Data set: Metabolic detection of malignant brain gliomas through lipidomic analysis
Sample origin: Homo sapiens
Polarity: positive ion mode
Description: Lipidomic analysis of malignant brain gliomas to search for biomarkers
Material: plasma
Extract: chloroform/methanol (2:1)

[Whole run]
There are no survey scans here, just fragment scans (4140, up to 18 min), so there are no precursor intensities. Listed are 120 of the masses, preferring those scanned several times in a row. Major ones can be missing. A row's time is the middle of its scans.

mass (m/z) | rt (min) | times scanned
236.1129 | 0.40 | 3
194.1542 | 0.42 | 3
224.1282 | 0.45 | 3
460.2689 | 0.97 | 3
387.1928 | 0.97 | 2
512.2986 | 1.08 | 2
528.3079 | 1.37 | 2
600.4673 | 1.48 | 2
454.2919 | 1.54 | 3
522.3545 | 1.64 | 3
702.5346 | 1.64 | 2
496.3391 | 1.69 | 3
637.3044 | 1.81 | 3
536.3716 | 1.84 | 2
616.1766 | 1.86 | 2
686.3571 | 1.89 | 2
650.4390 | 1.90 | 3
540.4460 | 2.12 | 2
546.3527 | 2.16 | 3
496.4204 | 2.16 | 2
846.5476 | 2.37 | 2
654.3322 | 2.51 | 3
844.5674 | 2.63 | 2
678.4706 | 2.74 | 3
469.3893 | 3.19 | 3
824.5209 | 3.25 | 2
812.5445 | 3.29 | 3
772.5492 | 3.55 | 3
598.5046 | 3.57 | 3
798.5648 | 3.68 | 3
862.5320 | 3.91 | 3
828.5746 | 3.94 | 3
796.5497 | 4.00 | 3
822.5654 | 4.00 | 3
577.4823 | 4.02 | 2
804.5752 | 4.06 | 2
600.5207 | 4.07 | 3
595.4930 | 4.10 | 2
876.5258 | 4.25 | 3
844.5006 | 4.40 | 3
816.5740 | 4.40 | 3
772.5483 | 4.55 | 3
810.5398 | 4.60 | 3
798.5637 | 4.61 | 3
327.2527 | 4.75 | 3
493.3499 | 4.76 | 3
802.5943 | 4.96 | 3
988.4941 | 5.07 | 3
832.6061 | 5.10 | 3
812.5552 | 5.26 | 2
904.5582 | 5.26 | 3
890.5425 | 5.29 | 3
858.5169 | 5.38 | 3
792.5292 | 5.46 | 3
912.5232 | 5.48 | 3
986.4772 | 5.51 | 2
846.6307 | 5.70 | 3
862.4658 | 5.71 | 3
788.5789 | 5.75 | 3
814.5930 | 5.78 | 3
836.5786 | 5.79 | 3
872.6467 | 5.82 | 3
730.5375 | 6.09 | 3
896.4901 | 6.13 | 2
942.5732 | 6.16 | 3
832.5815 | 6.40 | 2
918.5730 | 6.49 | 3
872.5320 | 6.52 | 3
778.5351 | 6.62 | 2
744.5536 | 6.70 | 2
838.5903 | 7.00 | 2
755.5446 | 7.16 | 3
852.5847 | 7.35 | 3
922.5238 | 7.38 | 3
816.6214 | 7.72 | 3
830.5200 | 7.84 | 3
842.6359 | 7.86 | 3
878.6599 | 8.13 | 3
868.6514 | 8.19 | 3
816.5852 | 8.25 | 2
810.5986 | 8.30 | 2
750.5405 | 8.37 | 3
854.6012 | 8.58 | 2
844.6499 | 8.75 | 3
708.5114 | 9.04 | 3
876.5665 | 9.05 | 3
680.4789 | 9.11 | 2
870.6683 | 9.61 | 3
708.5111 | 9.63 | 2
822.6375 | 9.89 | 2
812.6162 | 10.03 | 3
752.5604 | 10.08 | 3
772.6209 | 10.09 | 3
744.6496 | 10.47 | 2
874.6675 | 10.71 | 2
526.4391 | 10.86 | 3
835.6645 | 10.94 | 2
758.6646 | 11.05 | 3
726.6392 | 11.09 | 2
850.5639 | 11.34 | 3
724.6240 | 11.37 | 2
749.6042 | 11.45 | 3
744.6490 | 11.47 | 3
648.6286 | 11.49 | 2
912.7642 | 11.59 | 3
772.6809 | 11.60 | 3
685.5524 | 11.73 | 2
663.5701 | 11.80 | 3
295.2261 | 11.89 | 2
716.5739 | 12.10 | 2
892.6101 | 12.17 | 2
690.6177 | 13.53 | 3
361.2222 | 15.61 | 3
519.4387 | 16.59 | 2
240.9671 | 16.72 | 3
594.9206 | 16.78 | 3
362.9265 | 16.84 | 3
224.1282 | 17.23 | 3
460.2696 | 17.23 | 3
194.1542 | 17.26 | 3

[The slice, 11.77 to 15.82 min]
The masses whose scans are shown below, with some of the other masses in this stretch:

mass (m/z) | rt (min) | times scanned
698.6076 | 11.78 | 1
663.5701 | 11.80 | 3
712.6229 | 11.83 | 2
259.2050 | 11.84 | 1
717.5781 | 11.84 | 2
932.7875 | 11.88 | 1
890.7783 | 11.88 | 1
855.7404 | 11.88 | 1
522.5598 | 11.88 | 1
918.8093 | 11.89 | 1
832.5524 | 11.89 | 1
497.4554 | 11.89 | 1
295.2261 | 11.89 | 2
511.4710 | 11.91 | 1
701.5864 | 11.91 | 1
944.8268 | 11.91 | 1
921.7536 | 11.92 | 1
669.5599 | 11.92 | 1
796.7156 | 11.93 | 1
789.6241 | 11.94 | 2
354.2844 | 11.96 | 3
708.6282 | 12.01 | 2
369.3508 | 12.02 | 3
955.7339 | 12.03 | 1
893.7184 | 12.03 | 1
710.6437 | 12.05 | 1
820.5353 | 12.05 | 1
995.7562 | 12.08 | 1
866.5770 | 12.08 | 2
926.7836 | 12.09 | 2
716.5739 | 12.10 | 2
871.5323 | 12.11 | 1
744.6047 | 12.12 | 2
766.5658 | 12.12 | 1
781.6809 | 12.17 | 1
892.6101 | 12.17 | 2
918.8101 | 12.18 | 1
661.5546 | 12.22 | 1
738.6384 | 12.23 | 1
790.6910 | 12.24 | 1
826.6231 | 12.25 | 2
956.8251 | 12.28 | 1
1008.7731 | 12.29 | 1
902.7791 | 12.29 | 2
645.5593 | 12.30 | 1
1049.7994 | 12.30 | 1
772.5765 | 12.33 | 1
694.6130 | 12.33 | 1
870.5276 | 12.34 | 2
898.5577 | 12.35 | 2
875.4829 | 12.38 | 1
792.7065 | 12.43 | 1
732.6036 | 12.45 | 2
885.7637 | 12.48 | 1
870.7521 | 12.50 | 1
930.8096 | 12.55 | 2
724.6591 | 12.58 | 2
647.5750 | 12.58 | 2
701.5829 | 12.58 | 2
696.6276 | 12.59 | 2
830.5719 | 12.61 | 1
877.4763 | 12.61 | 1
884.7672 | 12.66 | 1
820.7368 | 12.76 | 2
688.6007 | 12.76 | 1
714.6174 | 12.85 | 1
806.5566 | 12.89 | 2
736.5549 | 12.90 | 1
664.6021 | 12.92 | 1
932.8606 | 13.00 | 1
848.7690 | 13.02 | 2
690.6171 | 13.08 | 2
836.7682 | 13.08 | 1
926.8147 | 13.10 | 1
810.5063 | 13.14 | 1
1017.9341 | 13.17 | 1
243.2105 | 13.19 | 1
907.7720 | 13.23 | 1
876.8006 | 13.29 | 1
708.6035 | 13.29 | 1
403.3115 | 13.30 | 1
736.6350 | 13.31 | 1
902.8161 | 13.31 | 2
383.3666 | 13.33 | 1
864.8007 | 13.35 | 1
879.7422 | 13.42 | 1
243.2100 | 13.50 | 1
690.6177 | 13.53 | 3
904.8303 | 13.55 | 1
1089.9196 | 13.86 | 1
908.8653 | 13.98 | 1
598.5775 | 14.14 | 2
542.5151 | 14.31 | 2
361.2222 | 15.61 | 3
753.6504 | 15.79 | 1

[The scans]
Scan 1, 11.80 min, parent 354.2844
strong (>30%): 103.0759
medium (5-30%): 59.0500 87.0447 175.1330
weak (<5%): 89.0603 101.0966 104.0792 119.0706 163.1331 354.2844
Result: C17H40NO6+; most likely C17H36O6 as [M+NH4]+. No structure assigned. Estimated probability 0.95.
Chance of each structure for C17H36O6 [M+NH4]+:
- CCCCOCCOCCOCOCCOCCOCCCC (42%)
- not listed (58%)
Fragment ions:
- 59.0500 C3H7O+
- 87.0447 C4H7O2+
- 103.0759 C5H11O2+
- 119.0706 C5H11O3+
- 175.1330 C9H19O3+
- 354.2844 C17H40NO6+ (precursor)

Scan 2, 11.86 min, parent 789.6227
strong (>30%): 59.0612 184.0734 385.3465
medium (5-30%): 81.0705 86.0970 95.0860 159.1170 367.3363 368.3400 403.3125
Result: By mass alone: 159.1170 C12H15+, 95.0860 C7H11+, 86.0970 C5H12N+, 81.0705 C6H9+, 59.0612 C2H7N2+.

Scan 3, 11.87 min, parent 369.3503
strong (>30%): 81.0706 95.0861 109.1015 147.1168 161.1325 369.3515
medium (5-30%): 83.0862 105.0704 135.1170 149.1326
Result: Composition C27H45+; not identified further. Estimated probability 1.00. Likely class: Steroids and steroid derivatives. May be an in-source fragment.
Fragment ions:
- 81.0706 C6H9+
- 83.0862 C6H11+
- 95.0861 C7H11+
- 105.0704 C8H9+
- 109.1015 C8H13+
- 135.1170 C10H15+
- 147.1168 C11H15+
- 149.1326 C11H17+
- 161.1325 C12H17+
- 369.3515 C27H45+ (precursor)

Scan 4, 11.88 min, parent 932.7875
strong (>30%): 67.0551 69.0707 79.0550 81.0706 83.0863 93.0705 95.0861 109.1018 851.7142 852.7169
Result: Tentative composition C57H106NO8+. Estimated probability 0.74.
Fragment ions:
- 67.0551 C5H7+
- 69.0707 C5H9+
- 79.0550 C6H7+
- 81.0706 C6H9+
- 83.0863 C6H11+
- 93.0705 C7H9+
- 95.0861 C7H11+
- 109.1018 C8H13+
- 851.7142 C55H95O6+

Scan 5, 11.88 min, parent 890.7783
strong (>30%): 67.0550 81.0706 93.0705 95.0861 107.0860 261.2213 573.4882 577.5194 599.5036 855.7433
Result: Composition C55H104NO7+; not identified further. Estimated probability 0.93.
Fragment ions:
- 67.0550 C5H7+
- 81.0706 C6H9+
- 93.0705 C7H9+
- 95.0861 C7H11+
- 107.0860 C8H11+
- 261.2213 C18H29O+
- 573.4882 C37H65O4+
- 577.5194 C37H69O4+
- 855.7433 C55H99O6+

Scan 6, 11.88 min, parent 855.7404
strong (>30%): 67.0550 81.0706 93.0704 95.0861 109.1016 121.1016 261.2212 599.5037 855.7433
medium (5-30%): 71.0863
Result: By mass alone: 121.1016 C9H13+, 109.1016 C8H13+, 95.0861 C7H11+, 93.0704 C7H9+, 81.0706 C6H9+, 71.0863 C5H11+, 67.0550 C5H7+.

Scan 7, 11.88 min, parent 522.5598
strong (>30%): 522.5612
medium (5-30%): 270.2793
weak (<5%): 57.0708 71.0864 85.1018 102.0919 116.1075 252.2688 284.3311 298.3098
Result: C35H72NO+; most likely C35H71NO as [M+H]+. No structure assigned. Estimated probability 0.75.
Chance of each structure for C35H71NO [M+H]+:
- CCCCCCCCCCCCCCCCCCN(C)C(=O)CCCCCCCCCCCCCCC (in silico) (18%)
- N-octadecylheptadecanamide, CCCCCCCCCCCCCCCCCCNC(=O)CCCCCCCCCCCCCCCC (3%)
- not listed (79%)
Fragment ions:
- 57.0708 C4H9+
- 71.0864 C5H11+
- 85.1018 C6H13+
- 102.0919 C5H12NO+
- 116.1075 C6H14NO+
- 252.2688 C17H34N+
- 270.2793 C17H36NO+
- 284.3311 C19H42N+
- 298.3098 C19H40NO+
- 522.5612 C35H72NO+ (precursor)

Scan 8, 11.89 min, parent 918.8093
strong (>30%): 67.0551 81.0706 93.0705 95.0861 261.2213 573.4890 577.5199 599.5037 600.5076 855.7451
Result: C57H108NO7+; most likely C57H104O7 as [M+NH4]+. No structure assigned. Estimated probability 0.95.
Fragment ions:
- 67.0551 C5H7+
- 81.0706 C6H9+
- 93.0705 C7H9+
- 95.0861 C7H11+
- 261.2213 C18H29O+
- 573.4890 C37H65O4+
- 577.5199 C37H69O4+
- 855.7451 C55H99O6+

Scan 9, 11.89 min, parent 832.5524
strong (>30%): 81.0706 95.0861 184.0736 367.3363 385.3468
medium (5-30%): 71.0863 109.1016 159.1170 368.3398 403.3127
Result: By mass alone: 159.1170 C12H15+, 109.1016 C8H13+, 95.0861 C7H11+, 81.0706 C6H9+, 71.0863 C5H11+.

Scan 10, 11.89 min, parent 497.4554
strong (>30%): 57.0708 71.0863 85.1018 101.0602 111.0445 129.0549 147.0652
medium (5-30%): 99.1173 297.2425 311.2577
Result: Composition C31H61O4+; not identified further. Estimated probability 0.99. Likely class: Fatty Acyls.
Fragment ions:
- 57.0708 C4H9+
- 71.0863 C5H11+
- 85.1018 C6H13+
- 99.1173 C7H15+
- 101.0602 C5H9O2+
- 111.0445 C6H7O2+
- 129.0549 C6H9O3+
- 147.0652 C6H11O4+
- 297.2425 C18H33O3+
- 311.2577 C19H35O3+

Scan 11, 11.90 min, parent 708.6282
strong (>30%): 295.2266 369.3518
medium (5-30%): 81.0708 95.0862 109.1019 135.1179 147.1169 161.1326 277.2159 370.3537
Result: C47H82NO3+; most likely C47H78O3 as [M+NH4]+. No structure assigned. Estimated probability 0.97.
Fragment ions:
- 81.0708 C6H9+
- 95.0862 C7H11+
- 109.1019 C8H13+
- 135.1179 C10H15+
- 147.1169 C11H15+
- 161.1326 C12H17+
- 277.2159 C18H29O2+
- 295.2266 C18H31O3+
- 369.3518 C27H45+

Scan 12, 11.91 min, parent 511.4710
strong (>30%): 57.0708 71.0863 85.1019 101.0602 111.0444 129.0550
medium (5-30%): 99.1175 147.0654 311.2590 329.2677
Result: Composition C32H63O4+; not identified further. Estimated probability 0.99.
Fragment ions:
- 57.0708 C4H9+
- 71.0863 C5H11+
- 85.1019 C6H13+
- 99.1175 C7H15+
- 101.0602 C5H9O2+
- 111.0444 C6H7O2+
- 129.0550 C6H9O3+
- 147.0654 C6H11O4+
- 311.2590 C19H35O3+

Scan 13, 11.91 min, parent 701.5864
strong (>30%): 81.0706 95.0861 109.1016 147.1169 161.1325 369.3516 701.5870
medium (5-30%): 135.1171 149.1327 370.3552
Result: Candidate ion formulas, none certain: C48H77O3+ 0.27. By mass alone: 161.1325 C12H17+, 149.1327 C11H17+, 147.1169 C11H15+, 135.1171 C10H15+, 109.1016 C8H13+, 95.0861 C7H11+, 81.0706 C6H9+.

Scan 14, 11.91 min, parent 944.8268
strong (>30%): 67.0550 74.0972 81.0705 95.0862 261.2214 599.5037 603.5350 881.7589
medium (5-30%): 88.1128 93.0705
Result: By mass alone: 95.0862 C7H11+, 93.0705 C7H9+, 88.1128 C5H14N+, 81.0705 C6H9+, 74.0972 C4H12N+, 67.0550 C5H7+.

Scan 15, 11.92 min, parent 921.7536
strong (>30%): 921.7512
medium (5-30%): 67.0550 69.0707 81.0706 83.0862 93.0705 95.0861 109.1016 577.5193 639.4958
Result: Tentative composition C57H102NaO7+.
Fragment ions:
- 67.0550 C5H7+
- 69.0707 C5H9+
- 81.0706 C6H9+
- 83.0862 C6H11+
- 93.0705 C7H9+
- 95.0861 C7H11+
- 109.1016 C8H13+
- 639.4958 C39H68NaO5+
- 921.7512 C57H102NaO7+ (precursor)

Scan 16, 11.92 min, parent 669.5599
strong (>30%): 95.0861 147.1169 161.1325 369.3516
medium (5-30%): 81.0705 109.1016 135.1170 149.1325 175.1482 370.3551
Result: A weak lead: CE 18:3, C45H74O2, [M+Na]+. Another ion of the same compound would help confirm this. Estimated probability 0.58.
Fragment ions:
- 81.0705 C6H9+
- 95.0861 C7H11+
- 109.1016 C8H13+
- 135.1170 C10H15+
- 147.1169 C11H15+
- 149.1325 C11H17+
- 161.1325 C12H17+
- 175.1482 C13H19+

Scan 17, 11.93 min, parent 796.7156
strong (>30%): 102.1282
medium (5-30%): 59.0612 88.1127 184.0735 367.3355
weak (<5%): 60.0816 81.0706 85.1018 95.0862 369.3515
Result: By mass alone: 102.1282 C6H16N+, 88.1127 C5H14N+, 59.0612 C2H7N2+.

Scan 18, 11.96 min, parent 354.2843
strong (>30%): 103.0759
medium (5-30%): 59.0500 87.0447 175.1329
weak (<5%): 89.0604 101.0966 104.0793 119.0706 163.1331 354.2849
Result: C17H40NO6+; most likely C17H36O6 as [M+NH4]+. No structure assigned. Estimated probability 0.95.
Chance of each structure for C17H36O6 [M+NH4]+:
- CCCCOCCOCCOCOCCOCCOCCCC (42%)
- not listed (58%)
Fragment ions:
- 59.0500 C3H7O+
- 87.0447 C4H7O2+
- 103.0759 C5H11O2+
- 175.1329 C9H19O3+
- 354.2849 C17H40NO6+ (precursor)

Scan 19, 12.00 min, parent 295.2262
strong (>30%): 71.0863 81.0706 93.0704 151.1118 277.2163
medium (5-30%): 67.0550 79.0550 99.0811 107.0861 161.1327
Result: Composition C18H31O3+; not identified further. Estimated probability 1.00.
Fragment ions:
- 67.0550 C5H7+
- 71.0863 C5H11+
- 79.0550 C6H7+
- 81.0706 C6H9+
- 93.0704 C7H9+
- 99.0811 C6H11O+
- 107.0861 C8H11+
- 151.1118 C10H15O+
- 161.1327 C12H17+
- 277.2163 C18H29O2+

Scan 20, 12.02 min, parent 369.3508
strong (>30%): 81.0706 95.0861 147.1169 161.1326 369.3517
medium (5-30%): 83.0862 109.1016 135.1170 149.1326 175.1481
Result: Composition C27H45+; not identified further. May be an in-source fragment. Estimated probability 1.00.
Fragment ions:
- 81.0706 C6H9+
- 83.0862 C6H11+
- 95.0861 C7H11+
- 109.1016 C8H13+
- 135.1170 C10H15+
- 147.1169 C11H15+
- 149.1326 C11H17+
- 161.1326 C12H17+
- 175.1481 C13H19+
- 369.3517 C27H45+ (precursor)

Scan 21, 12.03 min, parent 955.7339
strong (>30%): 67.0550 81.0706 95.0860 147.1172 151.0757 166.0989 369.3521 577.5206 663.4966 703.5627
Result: By mass alone: 147.1172 C11H15+, 95.0860 C7H11+, 81.0706 C6H9+, 67.0550 C5H7+.

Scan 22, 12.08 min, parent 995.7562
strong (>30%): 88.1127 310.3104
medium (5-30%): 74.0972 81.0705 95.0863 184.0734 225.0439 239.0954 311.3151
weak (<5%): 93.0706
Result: By mass alone: 95.0863 C7H11+, 88.1127 C5H14N+, 81.0705 C6H9+, 74.0972 C4H12N+.

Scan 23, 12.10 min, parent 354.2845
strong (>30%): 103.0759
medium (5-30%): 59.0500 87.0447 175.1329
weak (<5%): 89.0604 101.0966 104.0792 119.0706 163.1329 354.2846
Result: C17H40NO6+; most likely C17H36O6 as [M+NH4]+. No structure assigned. Estimated probability 0.95. Likely class: Organooxygen compounds.
Chance of each structure for C17H36O6 [M+NH4]+:
- CCCCOCCOCCOCOCCOCCOCCCC (42%)
- not listed (58%)
Fragment ions:
- 59.0500 C3H7O+
- 87.0447 C4H7O2+
- 103.0759 C5H11O2+
- 175.1329 C9H19O3+
- 354.2846 C17H40NO6+ (precursor)

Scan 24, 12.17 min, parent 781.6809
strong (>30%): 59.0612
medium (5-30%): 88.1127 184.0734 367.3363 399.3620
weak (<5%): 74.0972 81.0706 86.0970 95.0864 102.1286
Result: By mass alone: 88.1127 C5H14N+, 59.0612 C2H7N2+.

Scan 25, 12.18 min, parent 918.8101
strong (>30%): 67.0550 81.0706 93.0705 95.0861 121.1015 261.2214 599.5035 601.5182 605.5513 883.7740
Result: Composition C57H108NO7+; not identified further. Estimated probability 0.96. Likely class: Glycerolipids.
Fragment ions:
- 67.0550 C5H7+
- 81.0706 C6H9+
- 93.0705 C7H9+
- 95.0861 C7H11+
- 121.1015 C9H13+
- 261.2214 C18H29O+
- 601.5182 C39H69O4+
- 605.5513 C39H73O4+
- 883.7740 C57H103O6+

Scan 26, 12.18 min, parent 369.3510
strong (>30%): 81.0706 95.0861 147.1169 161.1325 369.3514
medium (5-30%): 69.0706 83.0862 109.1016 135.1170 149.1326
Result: Composition C27H45+; not identified further. May be an in-source fragment. Estimated probability 1.00.
Fragment ions:
- 69.0706 C5H9+
- 81.0706 C6H9+
- 83.0862 C6H11+
- 95.0861 C7H11+
- 109.1016 C8H13+
- 135.1170 C10H15+
- 147.1169 C11H15+
- 149.1326 C11H17+
- 161.1325 C12H17+
- 369.3514 C27H45+ (precursor)

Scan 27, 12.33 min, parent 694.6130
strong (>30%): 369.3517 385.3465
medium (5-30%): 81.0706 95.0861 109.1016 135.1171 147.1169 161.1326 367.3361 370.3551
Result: C46H80NO3+; most likely C46H76O3 as [M+NH4]+. No structure assigned. Estimated probability 0.99.
Fragment ions:
- 81.0706 C6H9+
- 95.0861 C7H11+
- 109.1016 C8H13+
- 135.1171 C10H15+
- 147.1169 C11H15+
- 161.1326 C12H17+
- 367.3361 C27H43+
- 369.3517 C27H45+
- 385.3465 C27H45O+

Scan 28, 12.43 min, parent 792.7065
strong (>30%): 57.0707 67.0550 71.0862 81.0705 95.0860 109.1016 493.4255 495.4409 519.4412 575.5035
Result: Composition C49H94NO6+; not identified further. Estimated probability 0.99. Likely class: Glycerolipids.
Fragment ions:
- 57.0707 C4H9+
- 67.0550 C5H7+
- 71.0862 C5H11+
- 81.0705 C6H9+
- 95.0860 C7H11+
- 109.1016 C8H13+
- 493.4255 C31H57O4+
- 495.4409 C31H59O4+
- 519.4412 C33H59O4+
- 575.5035 C37H67O4+

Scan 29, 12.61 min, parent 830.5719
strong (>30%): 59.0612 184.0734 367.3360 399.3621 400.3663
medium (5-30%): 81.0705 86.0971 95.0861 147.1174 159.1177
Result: Level 3: PC 40:8 | C48H80NO8P | [M+H]+.
Fragment ions:
- 81.0705 C6H9+
- 86.0971 C5H12N+
- 95.0861 C7H11+
- 147.1174 C11H15+
- 159.1177 C12H15+
- 367.3360 C27H43+
- 399.3621 C28H47O+

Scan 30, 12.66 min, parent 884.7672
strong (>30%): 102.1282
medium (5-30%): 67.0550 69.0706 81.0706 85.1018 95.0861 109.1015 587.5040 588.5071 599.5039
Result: Composition C56H102NO6+; not identified further. Estimated probability 1.00.
Fragment ions:
- 67.0550 C5H7+
- 69.0706 C5H9+
- 81.0706 C6H9+
- 85.1018 C6H13+
- 95.0861 C7H11+
- 109.1015 C8H13+
- 587.5040 C38H67O4+
- 599.5039 C39H67O4+

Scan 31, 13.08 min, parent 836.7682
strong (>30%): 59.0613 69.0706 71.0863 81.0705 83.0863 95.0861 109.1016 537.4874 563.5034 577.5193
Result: Composition C52H102NO6+; not identified further. Estimated probability 1.00.
Fragment ions:
- 69.0706 C5H9+
- 71.0863 C5H11+
- 81.0705 C6H9+
- 83.0863 C6H11+
- 95.0861 C7H11+
- 109.1016 C8H13+
- 537.4874 C34H65O4+
- 563.5034 C36H67O4+
- 577.5193 C37H69O4+

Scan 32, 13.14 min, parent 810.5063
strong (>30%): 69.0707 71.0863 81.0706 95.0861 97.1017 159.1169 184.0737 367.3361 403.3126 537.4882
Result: The ion is best explained as C47H73NO8P+.
Fragment ions:
- 69.0707 C5H9+
- 71.0863 C5H11+
- 81.0706 C6H9+
- 95.0861 C7H11+
- 97.1017 C7H13+
- 159.1169 C12H15+
- 367.3361 C27H43+
- 537.4882 C34H65O4+

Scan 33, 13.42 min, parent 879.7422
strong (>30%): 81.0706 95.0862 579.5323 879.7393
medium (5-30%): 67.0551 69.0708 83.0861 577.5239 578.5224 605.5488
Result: C55H100NaO6+; most likely C55H100O6 as [M+Na]+. No structure assigned. This scan alone may not settle the call. Estimated probability 0.75.
Fragment ions:
- 67.0551 C5H7+
- 69.0708 C5H9+
- 81.0706 C6H9+
- 83.0861 C6H11+
- 95.0862 C7H11+
- 577.5239 C37H69O4+
- 579.5323 C35H72NaO4+
- 605.5488 C37H74NaO4+
- 879.7393 C55H100NaO6+ (precursor)

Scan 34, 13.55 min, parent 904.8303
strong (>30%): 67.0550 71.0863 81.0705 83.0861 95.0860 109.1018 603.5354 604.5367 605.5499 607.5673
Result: Composition C57H110NO6+; not identified further. Estimated probability 1.00. Likely class: Glycerolipids.
Fragment ions:
- 67.0550 C5H7+
- 71.0863 C5H11+
- 81.0705 C6H9+
- 83.0861 C6H11+
- 95.0860 C7H11+
- 109.1018 C8H13+
- 603.5354 C39H71O4+
- 605.5499 C39H73O4+
- 607.5673 C39H75O4+

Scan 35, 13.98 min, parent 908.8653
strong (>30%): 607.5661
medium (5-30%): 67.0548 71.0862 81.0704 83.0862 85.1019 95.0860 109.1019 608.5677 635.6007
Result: Composition C57H114NO6+; not identified further. Estimated probability 1.00.
Fragment ions:
- 67.0548 C5H7+
- 71.0862 C5H11+
- 81.0704 C6H9+
- 83.0862 C6H11+
- 85.1019 C6H13+
- 95.0860 C7H11+
- 109.1019 C8H13+
- 607.5661 C39H75O4+
- 635.6007 C41H79O4+

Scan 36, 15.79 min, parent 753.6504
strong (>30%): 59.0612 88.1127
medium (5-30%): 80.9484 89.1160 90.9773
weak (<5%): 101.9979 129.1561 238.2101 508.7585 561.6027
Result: By mass alone: 88.1127 C5H14N+, 59.0612 C2H7N2+.

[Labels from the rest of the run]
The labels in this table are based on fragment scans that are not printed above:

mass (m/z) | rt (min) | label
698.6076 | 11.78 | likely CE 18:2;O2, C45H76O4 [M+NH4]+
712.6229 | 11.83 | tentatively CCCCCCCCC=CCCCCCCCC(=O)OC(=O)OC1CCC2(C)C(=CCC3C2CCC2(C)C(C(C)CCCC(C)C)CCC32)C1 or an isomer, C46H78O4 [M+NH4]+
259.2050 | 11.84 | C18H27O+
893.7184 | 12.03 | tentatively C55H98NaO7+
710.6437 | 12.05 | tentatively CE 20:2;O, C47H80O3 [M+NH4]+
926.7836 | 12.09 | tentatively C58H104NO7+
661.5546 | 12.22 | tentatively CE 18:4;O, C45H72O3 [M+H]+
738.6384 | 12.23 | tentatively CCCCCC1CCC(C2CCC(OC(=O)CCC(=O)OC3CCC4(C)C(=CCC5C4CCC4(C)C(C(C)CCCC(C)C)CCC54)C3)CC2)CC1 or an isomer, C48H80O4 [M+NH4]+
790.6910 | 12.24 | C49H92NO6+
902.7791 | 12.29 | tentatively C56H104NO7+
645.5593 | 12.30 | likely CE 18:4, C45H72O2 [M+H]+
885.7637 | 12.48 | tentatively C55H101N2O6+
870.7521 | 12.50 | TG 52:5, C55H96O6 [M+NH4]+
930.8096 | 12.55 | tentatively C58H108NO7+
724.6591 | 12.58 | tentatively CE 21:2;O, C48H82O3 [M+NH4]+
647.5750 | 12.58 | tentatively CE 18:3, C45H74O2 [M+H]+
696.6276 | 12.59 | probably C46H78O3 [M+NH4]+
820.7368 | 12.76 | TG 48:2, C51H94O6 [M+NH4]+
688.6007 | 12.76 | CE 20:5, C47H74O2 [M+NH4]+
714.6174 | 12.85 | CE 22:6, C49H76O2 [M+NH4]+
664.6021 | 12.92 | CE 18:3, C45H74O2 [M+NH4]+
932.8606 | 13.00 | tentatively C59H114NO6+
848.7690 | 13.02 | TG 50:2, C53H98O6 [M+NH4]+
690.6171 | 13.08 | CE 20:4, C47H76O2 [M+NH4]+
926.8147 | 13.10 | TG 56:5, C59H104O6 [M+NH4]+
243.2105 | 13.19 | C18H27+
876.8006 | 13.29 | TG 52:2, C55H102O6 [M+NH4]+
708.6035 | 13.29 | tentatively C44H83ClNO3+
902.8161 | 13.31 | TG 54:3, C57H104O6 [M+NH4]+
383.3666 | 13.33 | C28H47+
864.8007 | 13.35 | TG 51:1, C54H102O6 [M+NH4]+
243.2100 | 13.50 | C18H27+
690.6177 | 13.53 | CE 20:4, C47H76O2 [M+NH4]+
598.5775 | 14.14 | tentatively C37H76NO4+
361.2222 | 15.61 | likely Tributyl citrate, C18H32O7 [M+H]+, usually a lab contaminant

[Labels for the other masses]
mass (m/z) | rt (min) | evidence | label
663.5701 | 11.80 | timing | probably [M+H-H2O]+ of the molecule that gives 698.6076 (likely CE 18:2;O2)
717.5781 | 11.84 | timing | probably [M+Na]+ of the molecule that gives 712.6229 (C46H78O4)
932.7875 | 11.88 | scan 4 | tentatively C57H106NO8+
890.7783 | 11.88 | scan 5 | C55H104NO7+
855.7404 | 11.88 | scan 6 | unlabelled
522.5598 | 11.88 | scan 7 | probably C35H71NO [M+H]+
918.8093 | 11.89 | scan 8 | probably C57H104O7 [M+NH4]+
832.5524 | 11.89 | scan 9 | unlabelled
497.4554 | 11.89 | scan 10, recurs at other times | C31H61O4+ (perhaps background, or a peak's tail)
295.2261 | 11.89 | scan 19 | C18H31O3+
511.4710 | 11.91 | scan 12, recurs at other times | C32H63O4+ (perhaps background, or a peak's tail)
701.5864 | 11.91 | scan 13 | unlabelled
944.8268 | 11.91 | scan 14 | unlabelled
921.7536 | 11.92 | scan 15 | tentatively C57H102NaO7+
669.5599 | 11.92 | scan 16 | tentatively CE 18:3, C45H74O2 [M+Na]+
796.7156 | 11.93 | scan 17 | unlabelled
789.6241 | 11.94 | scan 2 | unlabelled
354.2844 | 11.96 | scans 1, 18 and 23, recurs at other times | probably C17H36O6 [M+NH4]+ (perhaps background, or a peak's tail)
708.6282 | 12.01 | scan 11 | probably C47H78O3 [M+NH4]+
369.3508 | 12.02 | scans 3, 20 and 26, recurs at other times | C27H45+ (perhaps background, or a peak's tail)
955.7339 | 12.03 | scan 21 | unlabelled
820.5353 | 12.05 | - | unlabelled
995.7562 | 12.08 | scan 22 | unlabelled
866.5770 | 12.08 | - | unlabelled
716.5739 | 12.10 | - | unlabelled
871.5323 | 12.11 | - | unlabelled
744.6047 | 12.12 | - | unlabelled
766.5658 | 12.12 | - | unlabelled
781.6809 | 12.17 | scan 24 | unlabelled
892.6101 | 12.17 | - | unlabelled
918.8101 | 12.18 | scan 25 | C57H108NO7+
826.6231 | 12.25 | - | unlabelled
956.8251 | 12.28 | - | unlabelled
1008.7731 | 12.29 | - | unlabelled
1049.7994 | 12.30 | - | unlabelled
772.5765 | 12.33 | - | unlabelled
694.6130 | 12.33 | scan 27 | probably C46H76O3 [M+NH4]+
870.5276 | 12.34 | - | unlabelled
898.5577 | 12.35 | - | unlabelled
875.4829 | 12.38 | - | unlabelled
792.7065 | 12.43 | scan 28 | C49H94NO6+
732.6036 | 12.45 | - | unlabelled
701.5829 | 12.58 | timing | probably [M+Na]+ of the molecule that gives 696.6276 (C46H78O3)
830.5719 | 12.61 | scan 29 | PC 40:8, C48H80NO8P [M+H]+
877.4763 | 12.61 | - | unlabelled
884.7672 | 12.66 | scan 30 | C56H102NO6+
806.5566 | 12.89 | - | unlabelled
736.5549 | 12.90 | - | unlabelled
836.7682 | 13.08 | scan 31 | C52H102NO6+
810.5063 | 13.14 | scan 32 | C47H73NO8P+
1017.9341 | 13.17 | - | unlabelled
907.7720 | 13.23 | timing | probably [M+Na]+ of the molecule that gives 902.8161 (TG 54:3)
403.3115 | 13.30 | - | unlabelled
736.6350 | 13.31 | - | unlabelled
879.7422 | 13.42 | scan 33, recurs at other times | probably C55H100O6 [M+Na]+ (perhaps background, or a peak's tail)
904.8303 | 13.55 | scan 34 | C57H110NO6+
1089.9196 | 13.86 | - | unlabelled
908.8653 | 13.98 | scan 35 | C57H114NO6+
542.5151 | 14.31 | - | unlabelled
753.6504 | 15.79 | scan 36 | unlabelled

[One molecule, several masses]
- At 11.78 min, 2 masses probably come from one molecule, likely CE 18:2;O2 (C45H76O4): 698.6076 [M+NH4]+ and 663.5701 [M+H-H2O]+.
- At 11.83 min, 2 masses probably come from one molecule, tentatively CCCCCCCCC=CCCCCCCCC(=O)OC(=O)OC1CCC2(C)C(=CCC3C2CCC2(C)C(C(C)CCCC(C)C)CCC32)C1 or an isomer (C46H78O4): 712.6229 [M+NH4]+ and 717.5781 [M+Na]+.
- At 12.59 min, 2 masses probably come from one molecule, C46H78O3: 696.6276 [M+NH4]+ and 701.5829 [M+Na]+.
- At 13.31 min, 2 masses probably come from one molecule, TG 54:3 (C57H104O6): 902.8161 [M+NH4]+ and 907.7720 [M+Na]+.